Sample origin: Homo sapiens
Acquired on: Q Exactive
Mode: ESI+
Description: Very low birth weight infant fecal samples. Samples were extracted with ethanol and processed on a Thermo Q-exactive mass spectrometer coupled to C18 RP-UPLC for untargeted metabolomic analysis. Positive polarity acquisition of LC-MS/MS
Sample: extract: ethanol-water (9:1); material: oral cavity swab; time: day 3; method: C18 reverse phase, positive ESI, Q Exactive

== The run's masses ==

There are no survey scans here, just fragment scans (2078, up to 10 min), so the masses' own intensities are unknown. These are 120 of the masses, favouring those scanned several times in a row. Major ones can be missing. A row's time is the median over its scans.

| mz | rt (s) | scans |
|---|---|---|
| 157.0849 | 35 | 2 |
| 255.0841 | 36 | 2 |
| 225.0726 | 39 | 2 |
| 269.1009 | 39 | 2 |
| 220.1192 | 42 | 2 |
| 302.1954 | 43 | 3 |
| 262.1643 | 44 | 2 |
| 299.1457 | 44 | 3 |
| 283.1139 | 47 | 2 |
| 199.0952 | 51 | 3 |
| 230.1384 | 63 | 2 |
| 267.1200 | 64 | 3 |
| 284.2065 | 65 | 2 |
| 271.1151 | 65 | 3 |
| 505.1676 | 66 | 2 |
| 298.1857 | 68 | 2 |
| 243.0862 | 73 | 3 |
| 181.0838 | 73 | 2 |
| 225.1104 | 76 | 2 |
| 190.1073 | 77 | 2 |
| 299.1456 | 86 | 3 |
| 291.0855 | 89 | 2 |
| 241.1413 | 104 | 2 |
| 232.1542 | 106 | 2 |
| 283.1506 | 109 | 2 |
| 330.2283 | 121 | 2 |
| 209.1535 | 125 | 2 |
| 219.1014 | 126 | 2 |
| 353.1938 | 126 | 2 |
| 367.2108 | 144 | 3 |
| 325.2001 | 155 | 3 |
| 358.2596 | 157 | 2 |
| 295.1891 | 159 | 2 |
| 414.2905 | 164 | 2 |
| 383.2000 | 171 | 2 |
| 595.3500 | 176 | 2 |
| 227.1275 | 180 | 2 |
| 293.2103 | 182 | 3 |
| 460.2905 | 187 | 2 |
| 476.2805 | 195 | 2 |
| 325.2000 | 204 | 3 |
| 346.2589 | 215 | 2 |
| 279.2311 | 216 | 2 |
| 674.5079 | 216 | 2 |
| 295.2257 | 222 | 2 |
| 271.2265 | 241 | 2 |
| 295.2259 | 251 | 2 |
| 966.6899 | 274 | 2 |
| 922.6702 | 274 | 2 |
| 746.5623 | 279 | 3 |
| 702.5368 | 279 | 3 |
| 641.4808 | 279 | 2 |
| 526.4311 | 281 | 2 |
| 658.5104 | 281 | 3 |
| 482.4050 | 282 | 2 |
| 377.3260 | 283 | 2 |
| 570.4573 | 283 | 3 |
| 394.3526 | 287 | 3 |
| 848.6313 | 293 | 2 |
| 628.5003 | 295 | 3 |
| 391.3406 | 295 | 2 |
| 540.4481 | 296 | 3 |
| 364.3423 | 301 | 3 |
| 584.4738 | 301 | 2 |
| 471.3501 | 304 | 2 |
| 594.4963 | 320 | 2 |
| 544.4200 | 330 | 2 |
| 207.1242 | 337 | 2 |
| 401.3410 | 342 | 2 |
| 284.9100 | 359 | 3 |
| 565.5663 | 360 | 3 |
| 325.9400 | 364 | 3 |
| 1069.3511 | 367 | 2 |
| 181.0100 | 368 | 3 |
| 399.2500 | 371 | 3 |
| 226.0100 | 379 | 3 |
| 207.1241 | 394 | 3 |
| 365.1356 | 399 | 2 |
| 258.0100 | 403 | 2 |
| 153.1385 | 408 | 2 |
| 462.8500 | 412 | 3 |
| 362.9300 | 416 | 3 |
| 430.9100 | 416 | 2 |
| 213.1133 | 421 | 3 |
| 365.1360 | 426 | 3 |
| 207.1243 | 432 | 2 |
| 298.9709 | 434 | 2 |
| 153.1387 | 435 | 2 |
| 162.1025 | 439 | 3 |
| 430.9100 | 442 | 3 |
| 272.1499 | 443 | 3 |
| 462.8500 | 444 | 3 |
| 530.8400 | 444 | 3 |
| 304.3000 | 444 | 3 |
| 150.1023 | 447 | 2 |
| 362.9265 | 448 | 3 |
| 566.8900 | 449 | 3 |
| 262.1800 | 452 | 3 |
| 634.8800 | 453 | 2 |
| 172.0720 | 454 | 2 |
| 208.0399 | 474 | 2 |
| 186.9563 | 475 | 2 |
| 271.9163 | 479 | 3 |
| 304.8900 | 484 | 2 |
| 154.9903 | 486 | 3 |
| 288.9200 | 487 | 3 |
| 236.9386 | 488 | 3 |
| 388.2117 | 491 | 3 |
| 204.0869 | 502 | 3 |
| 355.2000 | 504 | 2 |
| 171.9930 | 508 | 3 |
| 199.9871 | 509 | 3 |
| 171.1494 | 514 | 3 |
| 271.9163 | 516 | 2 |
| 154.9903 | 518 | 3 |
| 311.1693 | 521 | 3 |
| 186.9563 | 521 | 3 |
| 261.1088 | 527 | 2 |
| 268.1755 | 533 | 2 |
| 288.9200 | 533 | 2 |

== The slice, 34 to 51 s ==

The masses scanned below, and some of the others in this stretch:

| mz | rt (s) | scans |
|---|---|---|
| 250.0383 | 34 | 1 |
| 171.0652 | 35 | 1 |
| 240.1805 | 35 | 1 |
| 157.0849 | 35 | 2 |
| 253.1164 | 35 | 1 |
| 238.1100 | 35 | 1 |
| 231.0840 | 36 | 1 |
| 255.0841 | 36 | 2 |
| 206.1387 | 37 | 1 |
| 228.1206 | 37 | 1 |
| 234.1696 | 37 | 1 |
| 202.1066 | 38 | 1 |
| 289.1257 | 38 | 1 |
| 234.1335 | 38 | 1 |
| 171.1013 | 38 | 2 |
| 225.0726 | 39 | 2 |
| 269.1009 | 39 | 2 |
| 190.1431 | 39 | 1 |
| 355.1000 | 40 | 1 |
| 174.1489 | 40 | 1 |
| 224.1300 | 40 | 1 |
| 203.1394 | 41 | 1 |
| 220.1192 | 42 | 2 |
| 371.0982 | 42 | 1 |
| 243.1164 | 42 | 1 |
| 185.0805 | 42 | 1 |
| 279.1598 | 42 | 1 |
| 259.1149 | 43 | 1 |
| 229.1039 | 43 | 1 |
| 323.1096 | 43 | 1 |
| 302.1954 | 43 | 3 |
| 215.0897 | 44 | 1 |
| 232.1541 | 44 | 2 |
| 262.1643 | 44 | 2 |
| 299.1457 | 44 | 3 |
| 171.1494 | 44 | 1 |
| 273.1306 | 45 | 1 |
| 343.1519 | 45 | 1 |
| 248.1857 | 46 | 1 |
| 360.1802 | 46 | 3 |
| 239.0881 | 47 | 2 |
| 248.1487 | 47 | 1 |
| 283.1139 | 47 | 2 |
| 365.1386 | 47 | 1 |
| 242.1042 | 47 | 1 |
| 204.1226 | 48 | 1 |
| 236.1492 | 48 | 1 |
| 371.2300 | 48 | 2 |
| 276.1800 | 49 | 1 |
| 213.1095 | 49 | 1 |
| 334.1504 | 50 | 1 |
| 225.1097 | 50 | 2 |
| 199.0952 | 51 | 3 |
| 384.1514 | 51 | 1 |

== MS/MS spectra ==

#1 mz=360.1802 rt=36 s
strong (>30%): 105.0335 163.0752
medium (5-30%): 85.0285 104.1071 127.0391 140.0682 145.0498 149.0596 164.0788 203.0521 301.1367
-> Ion formula C20H26NO5+; adduct and structure open. (p = 0.93).
Ranked candidates for C20H22O5 [M+NH4]+:
- 11% Di(propylene glycol) dibenzoate, CC(COCC(C)OC(=O)c1ccccc1)OC(=O)c1ccccc1
- 89% other
Annotated peaks:
- 85.0285 C4H5O2+
- 104.1071 C5H14NO+
- 105.0335 C7H5O+
- 127.0391 C6H7O3+
- 145.0498 C6H9O4+
- 149.0596 C9H9O2+
- 163.0752 C10H11O2+

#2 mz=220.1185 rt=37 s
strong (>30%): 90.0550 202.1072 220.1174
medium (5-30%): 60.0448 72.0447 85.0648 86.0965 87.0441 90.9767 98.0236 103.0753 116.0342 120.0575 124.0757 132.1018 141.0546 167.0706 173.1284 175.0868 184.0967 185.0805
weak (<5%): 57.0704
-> Ion formula C9H18NO5+; adduct and structure open. (p = 1.00).
Annotated peaks:
- 57.0704 C4H9+
- 60.0448 C2H6NO+
- 72.0447 C3H6NO+
- 85.0648 C5H9O+
- 86.0965 C5H12N+
- 87.0441 C4H7O2+
- 90.0550 C3H8NO2+
- 98.0236 C4H4NO2+
- 103.0753 C5H11O2+
- 116.0342 C4H6NO3+
- 124.0757 C7H10NO+
- 132.1018 C6H14NO2+ (C3H4O3 lost)
- 141.0546 C7H9O3+
- 167.0706 C9H11O3+ (2 H2O + NH3 lost)
- 184.0967 C9H14NO3+ (2 H2O lost)
- 185.0805 C9H13O4+ (H2O + NH3 lost)
- 202.1072 C9H16NO4+ (H2O lost)
- 220.1174 C9H18NO5+ (precursor)

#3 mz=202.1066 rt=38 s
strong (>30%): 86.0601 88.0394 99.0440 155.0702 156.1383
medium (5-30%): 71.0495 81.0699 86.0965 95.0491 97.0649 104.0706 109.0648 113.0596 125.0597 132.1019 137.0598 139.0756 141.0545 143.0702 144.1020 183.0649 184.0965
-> Likely 4-(4-oxopentanoylamino)butanoic acid, CC(=O)CCC(=O)NCCCC(=O)O (C9H15NO4, [M+H]+). (p = 0.70).
Ranked candidates for C9H15NO4 [M+H]+:
- 70% 4-(4-oxopentanoylamino)butanoic acid, CC(=O)CCC(=O)NCCCC(=O)O
- 30% other
Annotated peaks:
- 71.0495 C4H7O+ from *CCC(C)=O
- 81.0699 C6H9+
- 86.0601 C4H8NO+
- 86.0965 C5H12N+
- 88.0394 C3H6NO2+
- 95.0491 C6H7O+
- 97.0649 C6H9O+
- 99.0440 C5H7O2+ from *C(=O)CCC(C)=O
- 104.0706 C4H10NO2+ from *NCCCC(=O)O
- 109.0648 C7H9O+ (C2H7NO3 lost)
- 113.0596 C6H9O2+ (C3H7NO2 lost)
- 125.0597 C7H9O2+ (C2H7NO2 lost)
- 132.1019 C6H14NO2+ (C3H2O2 lost)
- 137.0598 C8H9O2+
- 139.0756 C8H11O2+ (CH5NO2 lost)
- 141.0545 C7H9O3+ (C2H7NO lost)
- 143.0702 C7H11O3+ (C2H5NO lost)
- 144.1020 C7H14NO2+ from *CCNC(=O)CCC(C)=O
- 155.0702 C8H11O3+ (CH5NO lost)
- 184.0965 C9H14NO3+ (H2O lost)

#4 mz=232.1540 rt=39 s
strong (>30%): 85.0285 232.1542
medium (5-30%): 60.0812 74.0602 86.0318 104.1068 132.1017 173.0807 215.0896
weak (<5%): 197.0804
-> Fragments are those of a acylcarnitine. Mass fits CAR 4:0, C11H21NO4, as [M+H]+. Branching and the place of the chain on the backbone are not determined.
Annotated peaks:
- 60.0812 C3H10N+
- 74.0602 C3H8NO+
- 85.0285 C4H5O2+
- 104.1068 C5H14NO+
- 132.1017 C6H14NO2+
- 173.0807 C8H13O4+ (C3H9N lost)
- 232.1542 C11H22NO4+ (precursor)

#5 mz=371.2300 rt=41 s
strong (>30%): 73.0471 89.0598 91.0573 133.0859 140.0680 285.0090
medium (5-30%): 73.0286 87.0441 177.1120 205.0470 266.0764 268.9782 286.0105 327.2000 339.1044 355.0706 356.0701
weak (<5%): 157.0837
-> Ion formula probably C16H35O9+. This ion alone may not settle the call. Some main peaks are unassigned, so the spectrum may be mixed.

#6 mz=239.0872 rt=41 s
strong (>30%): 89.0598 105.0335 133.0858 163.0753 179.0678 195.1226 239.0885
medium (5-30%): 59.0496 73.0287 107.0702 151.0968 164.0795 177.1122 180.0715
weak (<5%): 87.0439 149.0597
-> Fragments with one fitting formula: 107.0702 C4H11O3+, 89.0598 C4H9O2+, 73.0287 C3H5O2+, 59.0496 C3H7O+. Commonly read as 89.0598 (polyethylene glycol unit), though other structures fit. No confident formula. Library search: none.

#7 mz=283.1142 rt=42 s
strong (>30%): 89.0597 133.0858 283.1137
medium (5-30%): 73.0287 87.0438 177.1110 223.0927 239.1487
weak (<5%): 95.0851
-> Ion formula probably C12H20NaO6+. (p = 0.52).
Annotated peaks:
- 73.0287 C3H5O2+
- 87.0438 C4H7O2+
- 89.0597 C4H9O2+
- 95.0851 C7H11+
- 133.0858 C6H13O3+
- 177.1110 C8H17O4+
- 223.0927 C10H16NaO4+ (C2H4O2 lost)
- 283.1137 C12H20NaO6+ (precursor)

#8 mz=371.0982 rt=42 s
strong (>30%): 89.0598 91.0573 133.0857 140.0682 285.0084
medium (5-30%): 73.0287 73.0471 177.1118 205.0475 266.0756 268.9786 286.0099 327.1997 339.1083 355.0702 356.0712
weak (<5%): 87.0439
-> Fragments with one fitting formula: 89.0598 C4H9O2+, 73.0287 C3H5O2+. Commonly read as 89.0598 (polyethylene glycol unit), though other structures fit. No confident formula. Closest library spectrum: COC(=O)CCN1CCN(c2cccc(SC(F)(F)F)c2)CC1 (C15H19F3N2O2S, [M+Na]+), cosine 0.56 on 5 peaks; too weak to name it.

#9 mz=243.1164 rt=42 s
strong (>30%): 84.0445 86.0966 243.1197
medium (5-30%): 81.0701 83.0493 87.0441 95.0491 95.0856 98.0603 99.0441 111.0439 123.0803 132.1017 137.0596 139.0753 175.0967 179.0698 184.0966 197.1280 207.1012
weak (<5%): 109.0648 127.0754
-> Fragments with one fitting formula: 98.0603 C5H8NO+, 95.0856 C7H11+, 87.0441 C4H7O2+, 86.0966 C5H12N+, 84.0445 C4H6NO+, 81.0701 C6H9+. Commonly read as 86.0966 (leucine or isoleucine immonium), 84.0445 (glutamate or glutamine fragment), though other structures fit. Tentative formulas, best first: C11H19N2O2S+, score 0.37. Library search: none.

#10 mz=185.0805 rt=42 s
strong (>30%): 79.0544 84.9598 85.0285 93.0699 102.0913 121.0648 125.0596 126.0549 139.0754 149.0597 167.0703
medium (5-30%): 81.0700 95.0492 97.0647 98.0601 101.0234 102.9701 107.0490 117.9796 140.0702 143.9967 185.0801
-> Appears at about the same time as scan 3, and together they fit one molecule, C9H15NO4, as [M+H]+ there and [M+H-NH3]+ here. That would make the ion C9H13O4+.
Annotated peaks:
- 79.0544 C6H7+
- 81.0700 C6H9+
- 85.0285 C4H5O2+
- 93.0699 C7H9+ (C2H4O4 lost)
- 95.0492 C6H7O+ (C3H6O3 lost)
- 97.0647 C6H9O+ (C3H4O3 lost)
- 101.0234 C4H5O3+ (C5H8O lost)
- 107.0490 C7H7O+ (C2H6O3 lost)
- 121.0648 C8H9O+ (CH2O2 + H2O lost)
- 125.0596 C7H9O2+ (C2H4O2 lost)
- 139.0754 C8H11O2+ (CH2O2 lost)
- 149.0597 C9H9O2+ (2 H2O lost)
- 167.0703 C9H11O3+ (H2O lost)
- 185.0801 C9H13O4+ (precursor)

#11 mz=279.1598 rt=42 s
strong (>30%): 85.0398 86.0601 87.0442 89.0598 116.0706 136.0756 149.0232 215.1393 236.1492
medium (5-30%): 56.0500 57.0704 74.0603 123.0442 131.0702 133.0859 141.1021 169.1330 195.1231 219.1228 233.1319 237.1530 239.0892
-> Ion C16H23O4+, likely [M+H]+ of C16H22O4; structure open. Some main peaks are unassigned, so the spectrum may be mixed.

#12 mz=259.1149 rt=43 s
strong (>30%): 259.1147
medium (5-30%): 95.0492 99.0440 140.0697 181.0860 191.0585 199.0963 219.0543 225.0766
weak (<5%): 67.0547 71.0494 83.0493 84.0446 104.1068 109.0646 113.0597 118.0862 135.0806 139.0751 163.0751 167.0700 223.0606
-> Fragments with one fitting formula: 118.0862 C5H12NO2+, 104.1068 C5H14NO+, 84.0446 C4H6NO+, 71.0494 C4H7O+, 67.0547 C5H7+. Commonly read as 104.1068 (choline), 84.0446 (glutamate or glutamine fragment), though other structures fit. No confident formula. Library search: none.

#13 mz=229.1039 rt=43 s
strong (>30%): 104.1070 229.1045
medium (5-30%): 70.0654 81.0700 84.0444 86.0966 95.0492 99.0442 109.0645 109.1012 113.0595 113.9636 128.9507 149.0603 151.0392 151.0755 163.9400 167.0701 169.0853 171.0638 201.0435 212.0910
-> No confident formula. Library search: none.

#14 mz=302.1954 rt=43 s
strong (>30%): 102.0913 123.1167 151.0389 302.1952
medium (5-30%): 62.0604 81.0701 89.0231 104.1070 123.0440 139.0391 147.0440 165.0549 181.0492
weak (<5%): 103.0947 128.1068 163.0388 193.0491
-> Likely CC1(C)CC(OC(=O)CCC(=O)O)CC(C)(C)N1CCO (C15H27NO5, [M+H]+). (p = 0.70).
Ranked candidates for C15H27NO5 [M+H]+:
- 70% CC1(C)CC(OC(=O)CCC(=O)O)CC(C)(C)N1CCO
- 30% other
Annotated peaks:
- 62.0604 C2H8NO+
- 81.0701 C6H9+
- 89.0231 C3H5O3+
- 102.0913 C5H12NO+
- 104.1070 C5H14NO+
- 123.0440 C7H7O2+
- 123.1167 C9H15+
- 128.1068 C7H14NO+
- 139.0391 C7H7O3+
- 147.0440 C9H7O2+
- 151.0389 C8H7O3+
- 163.0388 C9H7O3+
- 165.0549 C9H9O3+
- 302.1952 C15H28NO5+ (precursor)

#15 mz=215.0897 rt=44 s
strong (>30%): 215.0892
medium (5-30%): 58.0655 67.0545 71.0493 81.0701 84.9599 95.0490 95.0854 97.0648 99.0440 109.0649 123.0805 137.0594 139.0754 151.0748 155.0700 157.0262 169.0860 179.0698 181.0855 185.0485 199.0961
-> Losses from the precursor: 2 H2O to 179.0698, CH2O2 + H2O to 151.0748. Fragments with one fitting formula: 95.0854 C7H11+, 81.0701 C6H9+, 58.0655 C3H8N+. No confident formula. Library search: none.

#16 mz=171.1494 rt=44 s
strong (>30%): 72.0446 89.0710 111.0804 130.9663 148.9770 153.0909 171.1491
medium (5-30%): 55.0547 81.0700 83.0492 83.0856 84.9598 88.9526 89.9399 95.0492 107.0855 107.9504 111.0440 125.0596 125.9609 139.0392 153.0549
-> Ion formula probably C9H19N2O+. This scan alone may not settle the call. Some main peaks are unassigned, so the spectrum may be mixed.

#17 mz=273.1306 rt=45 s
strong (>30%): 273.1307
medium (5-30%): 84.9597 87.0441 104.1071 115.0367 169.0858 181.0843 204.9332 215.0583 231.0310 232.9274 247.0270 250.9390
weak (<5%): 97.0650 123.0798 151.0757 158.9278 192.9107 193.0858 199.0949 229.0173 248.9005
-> Ion formula C11H22NaO6+; adduct and structure open. This scan alone may not settle the call.

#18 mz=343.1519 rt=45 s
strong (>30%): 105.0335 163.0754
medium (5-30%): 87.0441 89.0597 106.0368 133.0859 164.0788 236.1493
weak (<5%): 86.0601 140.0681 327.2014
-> Tentatively Di(propylene glycol) dibenzoate, CC(COCC(C)OC(=O)c1ccccc1)OC(=O)c1ccccc1 (C20H22O5, [M+H]+). (p = 0.54). Likely class: Benzene and substituted derivatives. This scan alone may not settle the call.
Ranked candidates for C20H22O5 [M+H]+:
- 54% Di(propylene glycol) dibenzoate, CC(COCC(C)OC(=O)c1ccccc1)OC(=O)c1ccccc1
- 9% 2-(2-benzoyloxypropoxy)propyl benzoate, CC(COC(=O)c1ccccc1)OCC(C)OC(=O)c1ccccc1
- 8% 3-(3-benzoyloxypropoxy)propyl benzoate, O=C(OCCCOCCCOC(=O)c1ccccc1)c1ccccc1
- 7% 2-(1-benzoyloxypropan-2-yloxy)propyl benzoate, CC(COC(=O)c1ccccc1)OC(C)COC(=O)c1ccccc1
- 22% other
Annotated peaks:
- 87.0441 C4H7O2+
- 105.0335 C7H5O+
- 163.0754 C10H11O2+

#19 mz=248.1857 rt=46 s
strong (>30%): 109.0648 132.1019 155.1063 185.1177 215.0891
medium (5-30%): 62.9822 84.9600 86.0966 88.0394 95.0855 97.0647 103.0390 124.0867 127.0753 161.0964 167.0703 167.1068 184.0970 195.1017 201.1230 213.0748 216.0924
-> Ion formula probably C12H26NO4+. (p = 0.78).
Annotated peaks:
- 95.0855 C7H11+
- 97.0647 C6H9O+
- 103.0390 C4H7O3+
- 109.0648 C7H9O+
- 127.0753 C7H11O2+
- 155.1063 C9H15O2+
- 167.1068 C10H15O2+
- 185.1177 C10H17O3+

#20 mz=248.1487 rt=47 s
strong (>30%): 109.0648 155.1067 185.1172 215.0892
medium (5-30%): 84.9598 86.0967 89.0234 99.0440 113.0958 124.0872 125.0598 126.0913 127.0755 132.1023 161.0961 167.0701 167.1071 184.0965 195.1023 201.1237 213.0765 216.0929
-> Ion formula probably C11H22NO5+. (p = 0.63).
Annotated peaks:
- 89.0234 C3H5O3+
- 99.0440 C5H7O2+
- 109.0648 C7H9O+
- 113.0958 C7H13O+
- 125.0598 C7H9O2+
- 127.0755 C7H11O2+
- 155.1067 C9H15O2+ (C2H7NO3 lost)
- 167.0701 C9H11O3+
- 167.1071 C10H15O2+
- 184.0965 C9H14NO3+
- 185.1172 C10H17O3+ (CH5NO2 lost)
- 195.1023 C11H15O3+ (2 H2O + NH3 lost)

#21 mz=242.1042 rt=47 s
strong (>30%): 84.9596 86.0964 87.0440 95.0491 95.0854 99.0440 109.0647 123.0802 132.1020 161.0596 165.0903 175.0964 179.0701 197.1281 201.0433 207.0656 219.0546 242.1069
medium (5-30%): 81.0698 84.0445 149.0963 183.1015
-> Fragments with one fitting formula: 149.0963 C10H13O+, 95.0854 C7H11+, 87.0440 C4H7O2+, 86.0964 C5H12N+, 84.0445 C4H6NO+, 81.0698 C6H9+. Commonly read as 86.0964 (leucine or isoleucine immonium), 84.0445 (glutamate or glutamine fragment), though other structures fit. No confident formula. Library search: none.

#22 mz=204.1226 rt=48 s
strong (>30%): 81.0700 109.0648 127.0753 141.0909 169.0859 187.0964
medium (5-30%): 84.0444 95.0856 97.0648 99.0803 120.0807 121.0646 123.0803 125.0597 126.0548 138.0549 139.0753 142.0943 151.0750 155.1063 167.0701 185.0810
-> Ion formula C9H18NO4+; adduct and structure open. (p = 1.00).
Annotated peaks:
- 81.0700 C6H9+
- 95.0856 C7H11+
- 97.0648 C6H9O+
- 99.0803 C6H11O+
- 109.0648 C7H9O+
- 121.0646 C8H9O+
- 123.0803 C8H11O+
- 125.0597 C7H9O2+
- 127.0753 C7H11O2+ (C2H7NO2 lost)
- 139.0753 C8H11O2+
- 141.0909 C8H13O2+ (CH5NO2 lost)
- 151.0750 C9H11O2+ (2 H2O + NH3 lost)
- 169.0859 C9H13O3+ (H2O + NH3 lost)
- 187.0964 C9H15O4+ (NH3 lost)

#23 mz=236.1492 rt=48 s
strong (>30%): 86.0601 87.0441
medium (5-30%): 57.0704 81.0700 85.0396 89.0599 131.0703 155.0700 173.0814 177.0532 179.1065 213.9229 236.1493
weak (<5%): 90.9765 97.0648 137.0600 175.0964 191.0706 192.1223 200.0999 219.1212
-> Ion formula probably C10H22NO5+. (p = 0.63).
Annotated peaks:
- 57.0704 C4H9+
- 81.0700 C6H9+
- 87.0441 C4H7O2+
- 89.0599 C4H9O2+
- 97.0648 C6H9O+
- 131.0703 C6H11O3+
- 137.0600 C8H9O2+
- 155.0700 C8H11O3+
- 173.0814 C8H13O4+
- 175.0964 C8H15O4+ (C2H7NO lost)
- 192.1223 C8H18NO4+ (C2H4O lost)
- 236.1493 C10H22NO5+ (precursor)

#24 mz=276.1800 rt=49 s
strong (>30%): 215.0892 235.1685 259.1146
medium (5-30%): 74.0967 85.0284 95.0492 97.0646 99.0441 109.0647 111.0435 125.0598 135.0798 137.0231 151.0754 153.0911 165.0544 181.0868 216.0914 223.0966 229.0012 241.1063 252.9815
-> Ion formula probably C13H26NO5+. This ion alone may not settle the call. Some main peaks are unassigned, so the spectrum may be mixed.

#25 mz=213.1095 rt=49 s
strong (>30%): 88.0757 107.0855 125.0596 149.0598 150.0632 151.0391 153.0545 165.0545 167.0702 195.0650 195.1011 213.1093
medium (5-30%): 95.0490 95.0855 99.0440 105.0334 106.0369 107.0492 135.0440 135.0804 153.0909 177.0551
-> Ion formula probably C9H18NaO4+. This spectrum alone may not be enough to confirm it.

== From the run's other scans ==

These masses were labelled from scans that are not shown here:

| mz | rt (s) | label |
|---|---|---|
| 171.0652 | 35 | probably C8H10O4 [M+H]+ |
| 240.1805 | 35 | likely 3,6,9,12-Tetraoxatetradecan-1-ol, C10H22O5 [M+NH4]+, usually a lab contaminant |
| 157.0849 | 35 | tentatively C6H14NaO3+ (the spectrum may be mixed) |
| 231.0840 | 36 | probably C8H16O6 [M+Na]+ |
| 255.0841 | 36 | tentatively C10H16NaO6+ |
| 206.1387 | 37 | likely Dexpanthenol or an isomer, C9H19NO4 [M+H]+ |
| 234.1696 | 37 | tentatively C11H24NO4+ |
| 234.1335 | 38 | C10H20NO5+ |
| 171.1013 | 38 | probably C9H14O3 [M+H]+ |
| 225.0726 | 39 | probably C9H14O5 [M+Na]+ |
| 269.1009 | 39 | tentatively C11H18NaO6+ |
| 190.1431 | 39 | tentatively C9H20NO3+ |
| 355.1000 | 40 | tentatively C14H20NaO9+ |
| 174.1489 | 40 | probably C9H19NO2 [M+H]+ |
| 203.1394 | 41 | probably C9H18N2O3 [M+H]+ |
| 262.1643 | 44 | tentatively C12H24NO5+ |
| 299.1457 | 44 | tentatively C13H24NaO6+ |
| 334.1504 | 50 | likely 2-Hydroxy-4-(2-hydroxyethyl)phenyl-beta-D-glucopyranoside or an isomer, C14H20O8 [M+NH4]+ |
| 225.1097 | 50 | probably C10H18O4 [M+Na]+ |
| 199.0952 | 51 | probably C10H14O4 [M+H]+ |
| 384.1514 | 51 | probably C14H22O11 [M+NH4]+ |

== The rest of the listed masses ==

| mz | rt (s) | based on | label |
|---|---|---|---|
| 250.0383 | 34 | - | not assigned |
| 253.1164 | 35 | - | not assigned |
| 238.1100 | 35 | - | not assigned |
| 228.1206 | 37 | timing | probably [M+Na]+ of the molecule that gives 206.1387 (likely Dexpanthenol or an isomer) |
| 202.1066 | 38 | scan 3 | likely 4-(4-oxopentanoylamino)butanoic acid, C9H15NO4 [M+H]+ |
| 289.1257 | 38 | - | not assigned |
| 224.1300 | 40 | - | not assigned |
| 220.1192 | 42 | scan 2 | C9H18NO5+ |
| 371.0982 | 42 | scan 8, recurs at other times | not assigned (perhaps background, or a peak's tail) |
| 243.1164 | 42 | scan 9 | not assigned |
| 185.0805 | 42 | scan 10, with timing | probably [M+H-NH3]+ of the molecule that gives 202.1066 (likely 4-(4-oxopentanoylamino)butanoic acid) |
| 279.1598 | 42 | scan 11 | probably C16H22O4 [M+H]+ (the spectrum may be mixed) |
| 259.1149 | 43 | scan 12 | not assigned |
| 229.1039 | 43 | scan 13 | not assigned |
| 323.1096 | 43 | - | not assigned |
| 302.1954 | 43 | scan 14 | likely CC1(C)CC(OC(=O)CCC(=O)O)CC(C)(C)N1CCO, C15H27NO5 [M+H]+, usually a lab contaminant |
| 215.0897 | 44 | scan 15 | not assigned |
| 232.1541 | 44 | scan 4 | CAR 4:0, C11H21NO4 [M+H]+ |
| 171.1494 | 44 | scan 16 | tentatively C9H19N2O+ (the spectrum may be mixed) |
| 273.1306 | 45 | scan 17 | probably C11H22NaO6+ |
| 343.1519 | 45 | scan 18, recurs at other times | tentatively Di(propylene glycol) dibenzoate, C20H22O5 [M+H]+, usually a lab contaminant (perhaps background, or a peak's tail) |
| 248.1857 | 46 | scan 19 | tentatively C12H26NO4+ |
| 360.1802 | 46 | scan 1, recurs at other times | C20H26NO5+ (perhaps background, or a peak's tail) |
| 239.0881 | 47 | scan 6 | not assigned |
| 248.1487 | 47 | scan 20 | tentatively C11H22NO5+ |
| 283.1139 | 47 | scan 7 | tentatively C12H20NaO6+ |
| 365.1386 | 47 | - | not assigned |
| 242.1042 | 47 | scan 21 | not assigned |
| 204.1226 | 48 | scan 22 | C9H18NO4+ |
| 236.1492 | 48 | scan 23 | tentatively C10H22NO5+ |
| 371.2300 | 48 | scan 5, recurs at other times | tentatively C16H35O9+ (the spectrum may be mixed) (perhaps background, or a peak's tail) |
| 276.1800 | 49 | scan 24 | tentatively C13H26NO5+ (the spectrum may be mixed) |
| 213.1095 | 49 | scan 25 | tentatively C9H18NaO4+ |

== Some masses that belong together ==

- At 37 s, 2 masses probably come from one molecule, likely Dexpanthenol or an isomer (C9H19NO4): 206.1387 [M+H]+ and 228.1206 [M+Na]+.
- At 38 s, 2 masses probably come from one molecule, likely 4-(4-oxopentanoylamino)butanoic acid (C9H15NO4): 202.1066 [M+H]+ and 185.0805 [M+H-NH3]+.